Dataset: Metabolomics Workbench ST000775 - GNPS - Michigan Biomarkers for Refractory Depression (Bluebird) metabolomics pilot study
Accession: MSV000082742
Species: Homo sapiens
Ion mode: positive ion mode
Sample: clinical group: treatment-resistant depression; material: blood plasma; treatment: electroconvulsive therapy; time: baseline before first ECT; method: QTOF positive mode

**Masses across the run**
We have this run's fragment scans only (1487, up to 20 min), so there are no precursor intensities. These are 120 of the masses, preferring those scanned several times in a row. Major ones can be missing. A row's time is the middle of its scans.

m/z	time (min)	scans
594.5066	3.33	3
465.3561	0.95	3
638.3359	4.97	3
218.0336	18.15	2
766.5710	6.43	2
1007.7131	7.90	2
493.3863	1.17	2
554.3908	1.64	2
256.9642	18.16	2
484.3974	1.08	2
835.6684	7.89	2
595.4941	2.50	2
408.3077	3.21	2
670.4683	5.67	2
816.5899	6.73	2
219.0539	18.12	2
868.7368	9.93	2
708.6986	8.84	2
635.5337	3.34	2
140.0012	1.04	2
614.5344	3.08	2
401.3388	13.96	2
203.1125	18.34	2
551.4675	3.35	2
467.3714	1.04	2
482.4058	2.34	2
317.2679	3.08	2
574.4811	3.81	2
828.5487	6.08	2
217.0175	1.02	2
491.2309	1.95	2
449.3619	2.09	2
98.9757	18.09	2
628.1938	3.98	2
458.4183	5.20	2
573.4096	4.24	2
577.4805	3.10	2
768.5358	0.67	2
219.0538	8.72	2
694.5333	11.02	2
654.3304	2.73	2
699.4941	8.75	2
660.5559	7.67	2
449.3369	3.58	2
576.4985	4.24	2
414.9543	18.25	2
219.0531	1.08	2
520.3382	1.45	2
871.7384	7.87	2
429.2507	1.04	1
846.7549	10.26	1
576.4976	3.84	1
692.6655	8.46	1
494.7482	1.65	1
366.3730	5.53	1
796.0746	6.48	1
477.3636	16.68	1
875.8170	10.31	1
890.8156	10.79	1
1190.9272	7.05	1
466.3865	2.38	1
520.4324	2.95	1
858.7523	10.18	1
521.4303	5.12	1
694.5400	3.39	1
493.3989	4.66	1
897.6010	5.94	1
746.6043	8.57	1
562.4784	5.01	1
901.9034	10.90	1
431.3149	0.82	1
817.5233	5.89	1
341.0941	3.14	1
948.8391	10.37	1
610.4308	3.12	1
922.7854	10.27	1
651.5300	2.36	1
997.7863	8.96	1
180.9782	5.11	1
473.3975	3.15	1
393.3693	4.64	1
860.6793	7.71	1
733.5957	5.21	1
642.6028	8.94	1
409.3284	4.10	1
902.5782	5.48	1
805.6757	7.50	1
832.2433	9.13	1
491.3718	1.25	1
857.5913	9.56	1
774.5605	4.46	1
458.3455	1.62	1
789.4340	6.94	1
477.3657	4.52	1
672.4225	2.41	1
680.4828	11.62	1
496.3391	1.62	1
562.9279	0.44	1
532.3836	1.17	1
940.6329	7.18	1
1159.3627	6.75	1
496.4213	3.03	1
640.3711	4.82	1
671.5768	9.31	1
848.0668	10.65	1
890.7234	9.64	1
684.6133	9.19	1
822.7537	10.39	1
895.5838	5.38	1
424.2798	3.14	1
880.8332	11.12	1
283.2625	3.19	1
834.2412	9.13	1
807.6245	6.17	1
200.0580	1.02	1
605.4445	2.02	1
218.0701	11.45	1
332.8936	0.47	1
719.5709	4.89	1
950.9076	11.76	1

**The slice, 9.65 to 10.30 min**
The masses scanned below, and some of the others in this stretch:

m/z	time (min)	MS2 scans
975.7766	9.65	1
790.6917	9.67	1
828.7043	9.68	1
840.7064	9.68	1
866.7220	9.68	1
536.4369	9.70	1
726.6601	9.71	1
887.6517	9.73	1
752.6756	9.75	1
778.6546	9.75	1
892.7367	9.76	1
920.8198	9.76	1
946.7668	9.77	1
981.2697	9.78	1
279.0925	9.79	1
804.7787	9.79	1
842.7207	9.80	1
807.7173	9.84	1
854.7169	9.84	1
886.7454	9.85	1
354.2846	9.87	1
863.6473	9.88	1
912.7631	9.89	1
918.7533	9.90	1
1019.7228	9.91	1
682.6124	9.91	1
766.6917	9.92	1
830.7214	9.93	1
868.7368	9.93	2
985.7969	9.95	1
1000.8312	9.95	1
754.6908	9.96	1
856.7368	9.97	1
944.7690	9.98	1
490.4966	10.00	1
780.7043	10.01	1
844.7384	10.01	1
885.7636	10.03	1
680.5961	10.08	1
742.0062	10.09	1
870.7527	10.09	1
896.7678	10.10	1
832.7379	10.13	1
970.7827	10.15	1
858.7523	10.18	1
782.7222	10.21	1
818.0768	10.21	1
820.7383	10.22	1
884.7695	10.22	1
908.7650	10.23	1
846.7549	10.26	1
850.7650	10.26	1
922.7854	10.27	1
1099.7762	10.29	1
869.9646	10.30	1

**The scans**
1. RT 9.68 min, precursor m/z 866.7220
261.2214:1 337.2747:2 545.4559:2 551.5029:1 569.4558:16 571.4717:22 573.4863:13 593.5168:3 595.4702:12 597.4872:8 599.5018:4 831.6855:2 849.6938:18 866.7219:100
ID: [M+NH4]+ of TG 52:7, C55H92O6 (rule-based lipid annotation).
Peak formulas, by exact mass:
  261.2214: C18H29O+
  337.2747: C21H37O3+
  545.4559: C35H61O4+
  551.5029: C35H67O4+
  569.4558: C37H61O4+
  571.4717: C37H63O4+
  573.4863: C37H65O4+
  593.5168: C37H69O5+
  595.4702: C39H63O4+
  597.4872: C39H65O4+
  599.5018: C39H67O4+
  831.6855: C55H91O5+ loss of H2O + NH3
  849.6938: C55H93O6+ loss of NH3
  866.7219: C55H96NO6+ precursor

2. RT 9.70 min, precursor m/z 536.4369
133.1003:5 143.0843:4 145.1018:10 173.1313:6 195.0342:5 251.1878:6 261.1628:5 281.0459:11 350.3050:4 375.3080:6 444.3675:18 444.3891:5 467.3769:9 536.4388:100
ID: Low-mass fragments fit 145.1018 C11H13+.

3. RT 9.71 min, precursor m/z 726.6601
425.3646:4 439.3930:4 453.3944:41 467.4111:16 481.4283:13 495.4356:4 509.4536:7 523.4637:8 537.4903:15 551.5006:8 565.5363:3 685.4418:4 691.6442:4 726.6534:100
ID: triacylglycerol; TG 41:0; C44H84O6; [M+NH4]+.
Peak formulas, by exact mass:
  425.3646: C26H49O4+
  453.3944: C28H53O4+
  467.4111: C29H55O4+
  481.4283: C30H57O4+
  537.4903: C34H65O4+

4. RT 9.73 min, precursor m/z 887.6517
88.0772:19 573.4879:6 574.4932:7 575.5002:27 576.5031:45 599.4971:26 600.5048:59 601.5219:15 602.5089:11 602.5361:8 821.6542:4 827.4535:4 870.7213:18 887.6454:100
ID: Comes out with scan 1, and the two masses fit one molecule, C55H92O6, as [M+NH4]+ there and [M+K]+ here. That would make the ion C55H92KO6+.
Peak formulas, by exact mass:
  573.4879: C37H65O4+
  574.4932: C39H67K+•
  575.5002: C39H68K+
  576.5031: C39H69K+•
  599.4971: C41H68K+
  600.5048: C41H69K+•
  601.5219: C39H69O4+
  887.6454: C55H92KO6+ precursor

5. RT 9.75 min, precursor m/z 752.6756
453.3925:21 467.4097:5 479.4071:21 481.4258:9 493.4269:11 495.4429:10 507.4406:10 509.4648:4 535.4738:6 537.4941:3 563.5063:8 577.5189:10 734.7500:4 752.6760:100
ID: Lipid: TG 43:1 (C46H86O6, [M+NH4]+).
Peak formulas, by exact mass:
  453.3925: C28H53O4+
  467.4097: C29H55O4+
  481.4258: C30H57O4+
  493.4269: C31H57O4+
  495.4429: C31H59O4+
  507.4406: C32H59O4+
  535.4738: C34H63O4+
  563.5063: C36H67O4+
  577.5189: C37H69O4+
  752.6760: C46H90NO6+ precursor

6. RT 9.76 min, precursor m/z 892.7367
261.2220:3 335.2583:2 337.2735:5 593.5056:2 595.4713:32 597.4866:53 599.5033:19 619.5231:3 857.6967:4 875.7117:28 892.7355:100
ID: Lipid: TG 54:8 (C57H94O6, [M+NH4]+).
Peak formulas, by exact mass:
  261.2220: C18H29O+
  335.2583: C21H35O3+
  337.2735: C21H37O3+
  595.4713: C39H63O4+
  597.4866: C39H65O4+
  599.5033: C39H67O4+
  875.7117: C57H95O6+ loss of NH3
  892.7355: C57H98NO6+ precursor

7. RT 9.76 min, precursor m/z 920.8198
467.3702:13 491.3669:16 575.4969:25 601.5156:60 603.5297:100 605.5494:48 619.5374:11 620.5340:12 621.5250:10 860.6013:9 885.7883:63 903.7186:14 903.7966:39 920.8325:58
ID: Losses from the precursor: NH3 to 903.7966, H2O + NH3 to 885.7883.

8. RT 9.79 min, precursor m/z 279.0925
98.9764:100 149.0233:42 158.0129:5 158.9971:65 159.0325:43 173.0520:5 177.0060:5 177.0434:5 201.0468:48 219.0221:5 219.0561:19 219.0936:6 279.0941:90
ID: Ion formula C18H16OP+; adduct and structure open. Much of the strong signal is not assigned to this ion.

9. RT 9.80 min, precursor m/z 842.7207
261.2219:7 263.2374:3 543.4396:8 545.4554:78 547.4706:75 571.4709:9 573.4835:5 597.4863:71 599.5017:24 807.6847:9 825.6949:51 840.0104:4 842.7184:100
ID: triacylglycerol; TG 50:5; C53H92O6; [M+NH4]+.
Peak formulas, by exact mass:
  261.2219: C18H29O+
  263.2374: C18H31O+
  543.4396: C35H59O4+
  545.4554: C35H61O4+
  547.4706: C35H63O4+
  571.4709: C37H63O4+
  597.4863: C39H65O4+
  599.5017: C39H67O4+
  807.6847: C53H91O5+ loss of H2O + NH3
  825.6949: C53H93O6+ loss of NH3
  842.7184: C53H96NO6+ precursor

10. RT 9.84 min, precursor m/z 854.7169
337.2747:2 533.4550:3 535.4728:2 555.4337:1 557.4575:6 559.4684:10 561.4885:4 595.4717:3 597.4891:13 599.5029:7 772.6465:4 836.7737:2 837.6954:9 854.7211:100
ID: Ion formula C54H96NO6+; adduct and structure open. (p = 0.98).
Peak formulas, by exact mass:
  337.2747: C21H37O3+
  533.4550: C34H61O4+
  535.4728: C34H63O4+
  557.4575: C36H61O4+
  561.4885: C36H65O4+
  595.4717: C39H63O4+
  597.4891: C39H65O4+
  599.5029: C39H67O4+
  772.6465: C48H86NO6+ loss of C6H10
  837.6954: C54H93O6+ loss of NH3
  854.7211: C54H96NO6+ precursor

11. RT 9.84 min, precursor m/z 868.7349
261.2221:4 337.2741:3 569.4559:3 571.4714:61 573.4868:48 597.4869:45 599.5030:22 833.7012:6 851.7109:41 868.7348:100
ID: [M+NH4]+ of TG 52:6, C55H94O6 (rule-based lipid annotation).
Peak formulas, by exact mass:
  261.2221: C18H29O+
  337.2741: C21H37O3+
  569.4559: C37H61O4+
  571.4714: C37H63O4+
  573.4868: C37H65O4+
  597.4869: C39H65O4+
  599.5030: C39H67O4+
  833.7012: C55H93O5+ loss of H2O + NH3
  851.7109: C55H95O6+ loss of NH3
  868.7348: C55H98NO6+ precursor

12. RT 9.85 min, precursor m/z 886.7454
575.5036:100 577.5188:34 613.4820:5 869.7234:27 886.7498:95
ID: Best ion formula, uncertain: C55H100NO7+.
Peak formulas, by exact mass:
  575.5036: C37H67O4+
  577.5188: C37H69O4+
  613.4820: C39H65O5+
  869.7234: C55H97O7+ loss of NH3
  886.7498: C55H100NO7+ precursor

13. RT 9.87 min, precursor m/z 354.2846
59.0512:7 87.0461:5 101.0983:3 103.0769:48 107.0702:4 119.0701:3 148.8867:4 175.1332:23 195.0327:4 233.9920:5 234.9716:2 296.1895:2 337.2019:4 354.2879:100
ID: Low-mass fragments fit 119.0701 C5H11O3+, 107.0702 C4H11O3+.

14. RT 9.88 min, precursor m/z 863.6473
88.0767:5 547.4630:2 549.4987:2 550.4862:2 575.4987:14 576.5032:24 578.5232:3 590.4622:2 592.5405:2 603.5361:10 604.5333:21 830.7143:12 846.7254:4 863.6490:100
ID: Elutes with scan 9, and together they fit one molecule, C53H92O6, as [M+NH4]+ there and [M+K]+ here. That would make the ion C53H92KO6+.
Peak formulas, by exact mass:
  547.4630: C37H64K+
  549.4987: C34H70KO2+
  575.4987: C39H68K+
  576.5032: C39H69K+•
  578.5232: C39H71K+•
  603.5361: C39H71O4+
  604.5333: C41H73K+•
  863.6490: C53H92KO6+ precursor

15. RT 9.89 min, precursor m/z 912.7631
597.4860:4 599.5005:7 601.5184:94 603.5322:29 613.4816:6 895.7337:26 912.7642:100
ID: Best ion formula, uncertain: C57H102NO7+.
Peak formulas, by exact mass:
  597.4860: C39H65O4+
  601.5184: C39H69O4+
  613.4816: C39H65O5+
  912.7642: C57H102NO7+ precursor

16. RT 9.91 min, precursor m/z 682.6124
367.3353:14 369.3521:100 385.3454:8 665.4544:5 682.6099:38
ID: [M+NH4]+ of CE 18:2;O, C45H76O3. (p = 0.94).
Peak formulas, by exact mass:
  367.3353: C27H43+
  369.3521: C27H45+
  385.3454: C27H45O+
  682.6099: C45H80NO3+ precursor

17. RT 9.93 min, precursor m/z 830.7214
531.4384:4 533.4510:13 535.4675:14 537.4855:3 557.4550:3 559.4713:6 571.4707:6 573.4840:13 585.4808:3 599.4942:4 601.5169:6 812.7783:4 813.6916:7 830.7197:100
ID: Ion formula C52H96NO6+; adduct and structure open.

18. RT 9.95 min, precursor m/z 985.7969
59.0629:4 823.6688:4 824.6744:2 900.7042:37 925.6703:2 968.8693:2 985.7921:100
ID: Ion formula C63H105N2O6+; adduct and structure open. This ion alone may not settle the call. (p = 0.97).
Peak formulas, by exact mass:
  823.6688: C55H87N2O3+
  900.7042: C58H94NO6+ loss of C5H11N
  985.7921: C63H105N2O6+ precursor

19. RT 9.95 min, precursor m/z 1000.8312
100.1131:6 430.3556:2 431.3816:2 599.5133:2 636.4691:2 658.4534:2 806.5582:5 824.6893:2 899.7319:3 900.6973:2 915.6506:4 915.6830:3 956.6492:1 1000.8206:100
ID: Best ion formula, uncertain: C65H110NO6+.

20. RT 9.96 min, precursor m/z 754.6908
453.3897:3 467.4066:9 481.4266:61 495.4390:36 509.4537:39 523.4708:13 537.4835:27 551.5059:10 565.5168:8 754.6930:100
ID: Lipid: TG 43:0 (C46H88O6, [M+NH4]+).
Peak formulas, by exact mass:
  481.4266: C30H57O4+
  495.4390: C31H59O4+
  523.4708: C33H63O4+
  551.5059: C35H67O4+
  754.6930: C46H92NO6+ precursor

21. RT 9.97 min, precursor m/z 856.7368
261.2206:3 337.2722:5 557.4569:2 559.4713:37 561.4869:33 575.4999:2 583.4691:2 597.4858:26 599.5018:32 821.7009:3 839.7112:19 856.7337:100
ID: Lipid: TG 51:5 (C54H94O6, [M+NH4]+). Sum composition; the individual chains are not resolved.
Peak formulas, by exact mass:
  261.2206: C18H29O+
  557.4569: C36H61O4+
  559.4713: C36H63O4+
  561.4869: C36H65O4+
  597.4858: C39H65O4+
  599.5018: C39H67O4+
  821.7009: C54H93O5+ loss of H2O + NH3
  839.7112: C54H95O6+ loss of NH3
  856.7337: C54H98NO6+ precursor

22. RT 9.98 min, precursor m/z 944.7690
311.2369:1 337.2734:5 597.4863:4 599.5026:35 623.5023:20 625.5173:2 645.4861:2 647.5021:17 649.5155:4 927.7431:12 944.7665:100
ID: triacylglycerol; TG 58:10; C61H98O6; [M+NH4]+.
Peak formulas, by exact mass:
  311.2369: C22H31O+
  337.2734: C21H37O3+
  597.4863: C39H65O4+
  599.5026: C39H67O4+
  623.5023: C41H67O4+
  625.5173: C41H69O4+
  645.4861: C43H65O4+
  647.5021: C43H67O4+
  927.7431: C61H99O6+ loss of NH3
  944.7665: C61H102NO6+ precursor

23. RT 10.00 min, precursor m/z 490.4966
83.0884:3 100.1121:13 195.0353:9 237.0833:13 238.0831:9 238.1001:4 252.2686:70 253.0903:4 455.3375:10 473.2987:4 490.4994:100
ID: Low-mass fragments fit 100.1121 C6H14N+. Ranked ion formulas (unconfirmed): C33H64NO+, score 0.11.

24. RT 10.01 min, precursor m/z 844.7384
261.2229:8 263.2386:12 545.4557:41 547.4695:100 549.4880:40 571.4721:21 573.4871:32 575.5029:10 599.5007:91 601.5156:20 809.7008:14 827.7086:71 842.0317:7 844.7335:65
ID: Lipid: TG 50:4 (C53H94O6, [M+NH4]+).
Peak formulas, by exact mass:
  261.2229: C18H29O+
  263.2386: C18H31O+
  545.4557: C35H61O4+
  549.4880: C35H65O4+
  571.4721: C37H63O4+
  573.4871: C37H65O4+
  575.5029: C37H67O4+
  809.7008: C53H93O5+ loss of H2O + NH3
  844.7335: C53H98NO6+ precursor

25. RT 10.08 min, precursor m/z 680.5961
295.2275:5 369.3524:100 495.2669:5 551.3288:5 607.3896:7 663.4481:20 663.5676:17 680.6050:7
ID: Likely formula C45H74O3 ([M+NH4]+, ion C45H78NO3+). (p = 1.00). Likely class: Steroids and steroid derivatives.
Peak formulas, by exact mass:
  295.2275: C18H31O3+
  369.3524: C27H45+
  680.6050: C45H78NO3+ precursor

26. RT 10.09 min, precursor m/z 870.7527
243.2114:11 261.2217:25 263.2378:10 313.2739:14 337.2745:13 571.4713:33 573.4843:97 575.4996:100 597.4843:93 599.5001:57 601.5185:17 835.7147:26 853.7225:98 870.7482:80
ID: The ion is best explained as C55H100NO6+.
Peak formulas, by exact mass:
  243.2114: C18H27+
  261.2217: C18H29O+
  263.2378: C18H31O+
  313.2739: C19H37O3+
  337.2745: C21H37O3+
  571.4713: C37H63O4+
  601.5185: C39H69O4+
  835.7147: C55H95O5+ loss of H2O + NH3
  870.7482: C55H100NO6+ precursor

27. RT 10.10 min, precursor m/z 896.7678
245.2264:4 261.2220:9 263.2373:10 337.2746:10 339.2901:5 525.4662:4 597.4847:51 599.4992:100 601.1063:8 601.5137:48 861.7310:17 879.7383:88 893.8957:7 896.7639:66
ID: Level 4: C57H102NO6+.
Peak formulas, by exact mass:
  245.2264: C18H29+
  261.2220: C18H29O+
  263.2373: C18H31O+
  337.2746: C21H37O3+
  339.2901: C21H39O3+
  525.4662: C36H61O2+
  861.7310: C57H97O5+ loss of H2O + NH3
  896.7639: C57H102NO6+ precursor

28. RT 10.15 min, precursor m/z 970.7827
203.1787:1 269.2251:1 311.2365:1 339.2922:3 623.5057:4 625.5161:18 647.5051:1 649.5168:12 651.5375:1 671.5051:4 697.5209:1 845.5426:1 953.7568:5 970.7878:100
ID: [M+NH4]+ of TG 60:11, C63H100O6 (rule-based lipid annotation).
Peak formulas, by exact mass:
  203.1787: C15H23+
  311.2365: C22H31O+
  339.2922: C21H39O3+
  623.5057: C41H67O4+
  647.5051: C43H67O4+
  649.5168: C43H69O4+
  651.5375: C43H71O4+
  671.5051: C45H67O4+
  697.5209: C47H69O4+
  953.7568: C63H101O6+ loss of NH3
  970.7878: C63H104NO6+ precursor

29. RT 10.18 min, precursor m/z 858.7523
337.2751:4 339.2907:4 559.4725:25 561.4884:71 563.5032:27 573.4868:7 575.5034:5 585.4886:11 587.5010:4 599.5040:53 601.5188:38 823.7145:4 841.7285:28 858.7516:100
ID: triacylglycerol; TG 51:4; C54H96O6; [M+NH4]+.
Peak formulas, by exact mass:
  337.2751: C21H37O3+
  339.2907: C21H39O3+
  559.4725: C36H63O4+
  561.4884: C36H65O4+
  563.5032: C36H67O4+
  573.4868: C37H65O4+
  575.5034: C37H67O4+
  585.4886: C38H65O4+
  599.5040: C39H67O4+
  601.5188: C39H69O4+
  823.7145: C54H95O5+ loss of H2O + NH3
  841.7285: C54H97O6+ loss of NH3
  858.7516: C54H100NO6+ precursor

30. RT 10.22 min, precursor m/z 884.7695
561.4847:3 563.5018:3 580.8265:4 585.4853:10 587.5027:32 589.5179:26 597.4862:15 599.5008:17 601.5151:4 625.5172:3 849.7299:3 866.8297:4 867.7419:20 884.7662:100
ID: [M+NH4]+ of TG 53:5, C56H98O6 (rule-based lipid annotation).
Peak formulas, by exact mass:
  563.5018: C36H67O4+
  587.5027: C38H67O4+
  589.5179: C38H69O4+
  597.4862: C39H65O4+
  625.5172: C41H69O4+
  849.7299: C56H97O5+ loss of H2O + NH3
  867.7419: C56H99O6+ loss of NH3
  884.7662: C56H102NO6+ precursor

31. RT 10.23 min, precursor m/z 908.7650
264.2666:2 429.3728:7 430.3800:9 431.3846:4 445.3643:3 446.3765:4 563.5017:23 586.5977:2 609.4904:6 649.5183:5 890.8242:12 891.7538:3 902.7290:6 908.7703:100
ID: [M+NH4]+ of TG 55:7, C58H98O6 (rule-based lipid annotation).
Peak formulas, by exact mass:
  429.3728: C29H49O2+
  430.3800: C29H50O2+•
  563.5017: C36H67O4+
  586.5977: C40H76NO+
  609.4904: C40H65O4+
  649.5183: C43H69O4+
  908.7703: C58H102NO6+ precursor

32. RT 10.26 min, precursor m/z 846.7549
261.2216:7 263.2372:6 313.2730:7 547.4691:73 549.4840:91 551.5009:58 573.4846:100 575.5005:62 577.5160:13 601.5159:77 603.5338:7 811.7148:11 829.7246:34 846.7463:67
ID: Level 3: TG 50:3 | C53H96O6 | [M+NH4]+. Sum composition; the individual chains are not resolved.
Peak formulas, by exact mass:
  261.2216: C18H29O+
  263.2372: C18H31O+
  313.2730: C19H37O3+
  603.5338: C39H71O4+
  811.7148: C53H95O5+ loss of H2O + NH3

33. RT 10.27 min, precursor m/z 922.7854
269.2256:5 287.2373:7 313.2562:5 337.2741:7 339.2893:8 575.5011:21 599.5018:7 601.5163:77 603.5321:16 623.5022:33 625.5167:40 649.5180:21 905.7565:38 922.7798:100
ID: Lipid: TG 56:7 (C59H100O6, [M+NH4]+).
Peak formulas, by exact mass:
  269.2256: C20H29+
  287.2373: C20H31O+
  337.2741: C21H37O3+
  339.2893: C21H39O3+
  599.5018: C39H67O4+
  623.5022: C41H67O4+
  625.5167: C41H69O4+
  649.5180: C43H69O4+
  905.7565: C59H101O6+ loss of NH3
  922.7798: C59H104NO6+ precursor

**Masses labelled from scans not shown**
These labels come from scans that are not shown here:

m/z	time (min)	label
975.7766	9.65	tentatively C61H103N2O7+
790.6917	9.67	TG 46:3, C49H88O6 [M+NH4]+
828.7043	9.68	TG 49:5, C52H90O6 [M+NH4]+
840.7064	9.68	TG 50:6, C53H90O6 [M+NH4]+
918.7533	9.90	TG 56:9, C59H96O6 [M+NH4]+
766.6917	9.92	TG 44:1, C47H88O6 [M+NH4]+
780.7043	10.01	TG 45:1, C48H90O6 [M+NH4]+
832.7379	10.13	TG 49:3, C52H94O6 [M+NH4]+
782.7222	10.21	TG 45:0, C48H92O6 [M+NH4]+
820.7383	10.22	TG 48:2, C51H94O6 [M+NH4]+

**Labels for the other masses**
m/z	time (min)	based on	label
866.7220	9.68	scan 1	TG 52:7, C55H92O6 [M+NH4]+
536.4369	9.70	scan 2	unknown
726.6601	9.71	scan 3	TG 41:0, C44H84O6 [M+NH4]+
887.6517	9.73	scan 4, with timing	probably [M+K]+ of the molecule that gives 866.7220 (TG 52:7)
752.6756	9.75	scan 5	TG 43:1, C46H86O6 [M+NH4]+
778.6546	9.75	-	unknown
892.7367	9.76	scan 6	TG 54:8, C57H94O6 [M+NH4]+
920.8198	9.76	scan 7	unknown
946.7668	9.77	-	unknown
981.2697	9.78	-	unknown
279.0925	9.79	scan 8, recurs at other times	probably C18H16OP+ (the spectrum may be mixed) (perhaps background, or a peak's tail)
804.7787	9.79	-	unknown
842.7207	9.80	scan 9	TG 50:5, C53H92O6 [M+NH4]+
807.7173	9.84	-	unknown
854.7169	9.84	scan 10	C54H96NO6+
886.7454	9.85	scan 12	tentatively C55H100NO7+
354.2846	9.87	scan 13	unknown
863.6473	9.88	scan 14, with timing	probably [M+K]+ of the molecule that gives 842.7207 (TG 50:5)
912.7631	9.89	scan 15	tentatively C57H102NO7+
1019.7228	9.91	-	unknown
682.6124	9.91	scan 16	CE 18:2;O, C45H76O3 [M+NH4]+
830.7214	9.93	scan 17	probably C52H96NO6+
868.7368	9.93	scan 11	TG 52:6, C55H94O6 [M+NH4]+
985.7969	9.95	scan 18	probably C63H105N2O6+
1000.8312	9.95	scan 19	tentatively C65H110NO6+
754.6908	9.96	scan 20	TG 43:0, C46H88O6 [M+NH4]+
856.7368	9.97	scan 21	TG 51:5, C54H94O6 [M+NH4]+
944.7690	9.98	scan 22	TG 58:10, C61H98O6 [M+NH4]+
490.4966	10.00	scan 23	unknown
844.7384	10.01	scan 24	TG 50:4, C53H94O6 [M+NH4]+
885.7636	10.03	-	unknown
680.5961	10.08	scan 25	probably C45H74O3 [M+NH4]+
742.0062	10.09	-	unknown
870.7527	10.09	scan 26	C55H100NO6+
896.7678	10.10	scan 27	C57H102NO6+
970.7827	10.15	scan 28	TG 60:11, C63H100O6 [M+NH4]+
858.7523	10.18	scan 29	TG 51:4, C54H96O6 [M+NH4]+
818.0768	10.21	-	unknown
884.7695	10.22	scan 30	TG 53:5, C56H98O6 [M+NH4]+
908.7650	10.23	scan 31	TG 55:7, C58H98O6 [M+NH4]+
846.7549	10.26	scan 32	TG 50:3, C53H96O6 [M+NH4]+
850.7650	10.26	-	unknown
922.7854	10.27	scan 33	TG 56:7, C59H100O6 [M+NH4]+
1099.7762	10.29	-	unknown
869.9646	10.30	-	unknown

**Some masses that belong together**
- At 9.68 min, 2 masses probably come from one molecule, TG 52:7 (C55H92O6): 866.7220 [M+NH4]+ and 887.6517 [M+K]+.
- At 9.80 min, 2 masses probably come from one molecule, TG 50:5 (C53H92O6): 842.7207 [M+NH4]+ and 863.6473 [M+K]+.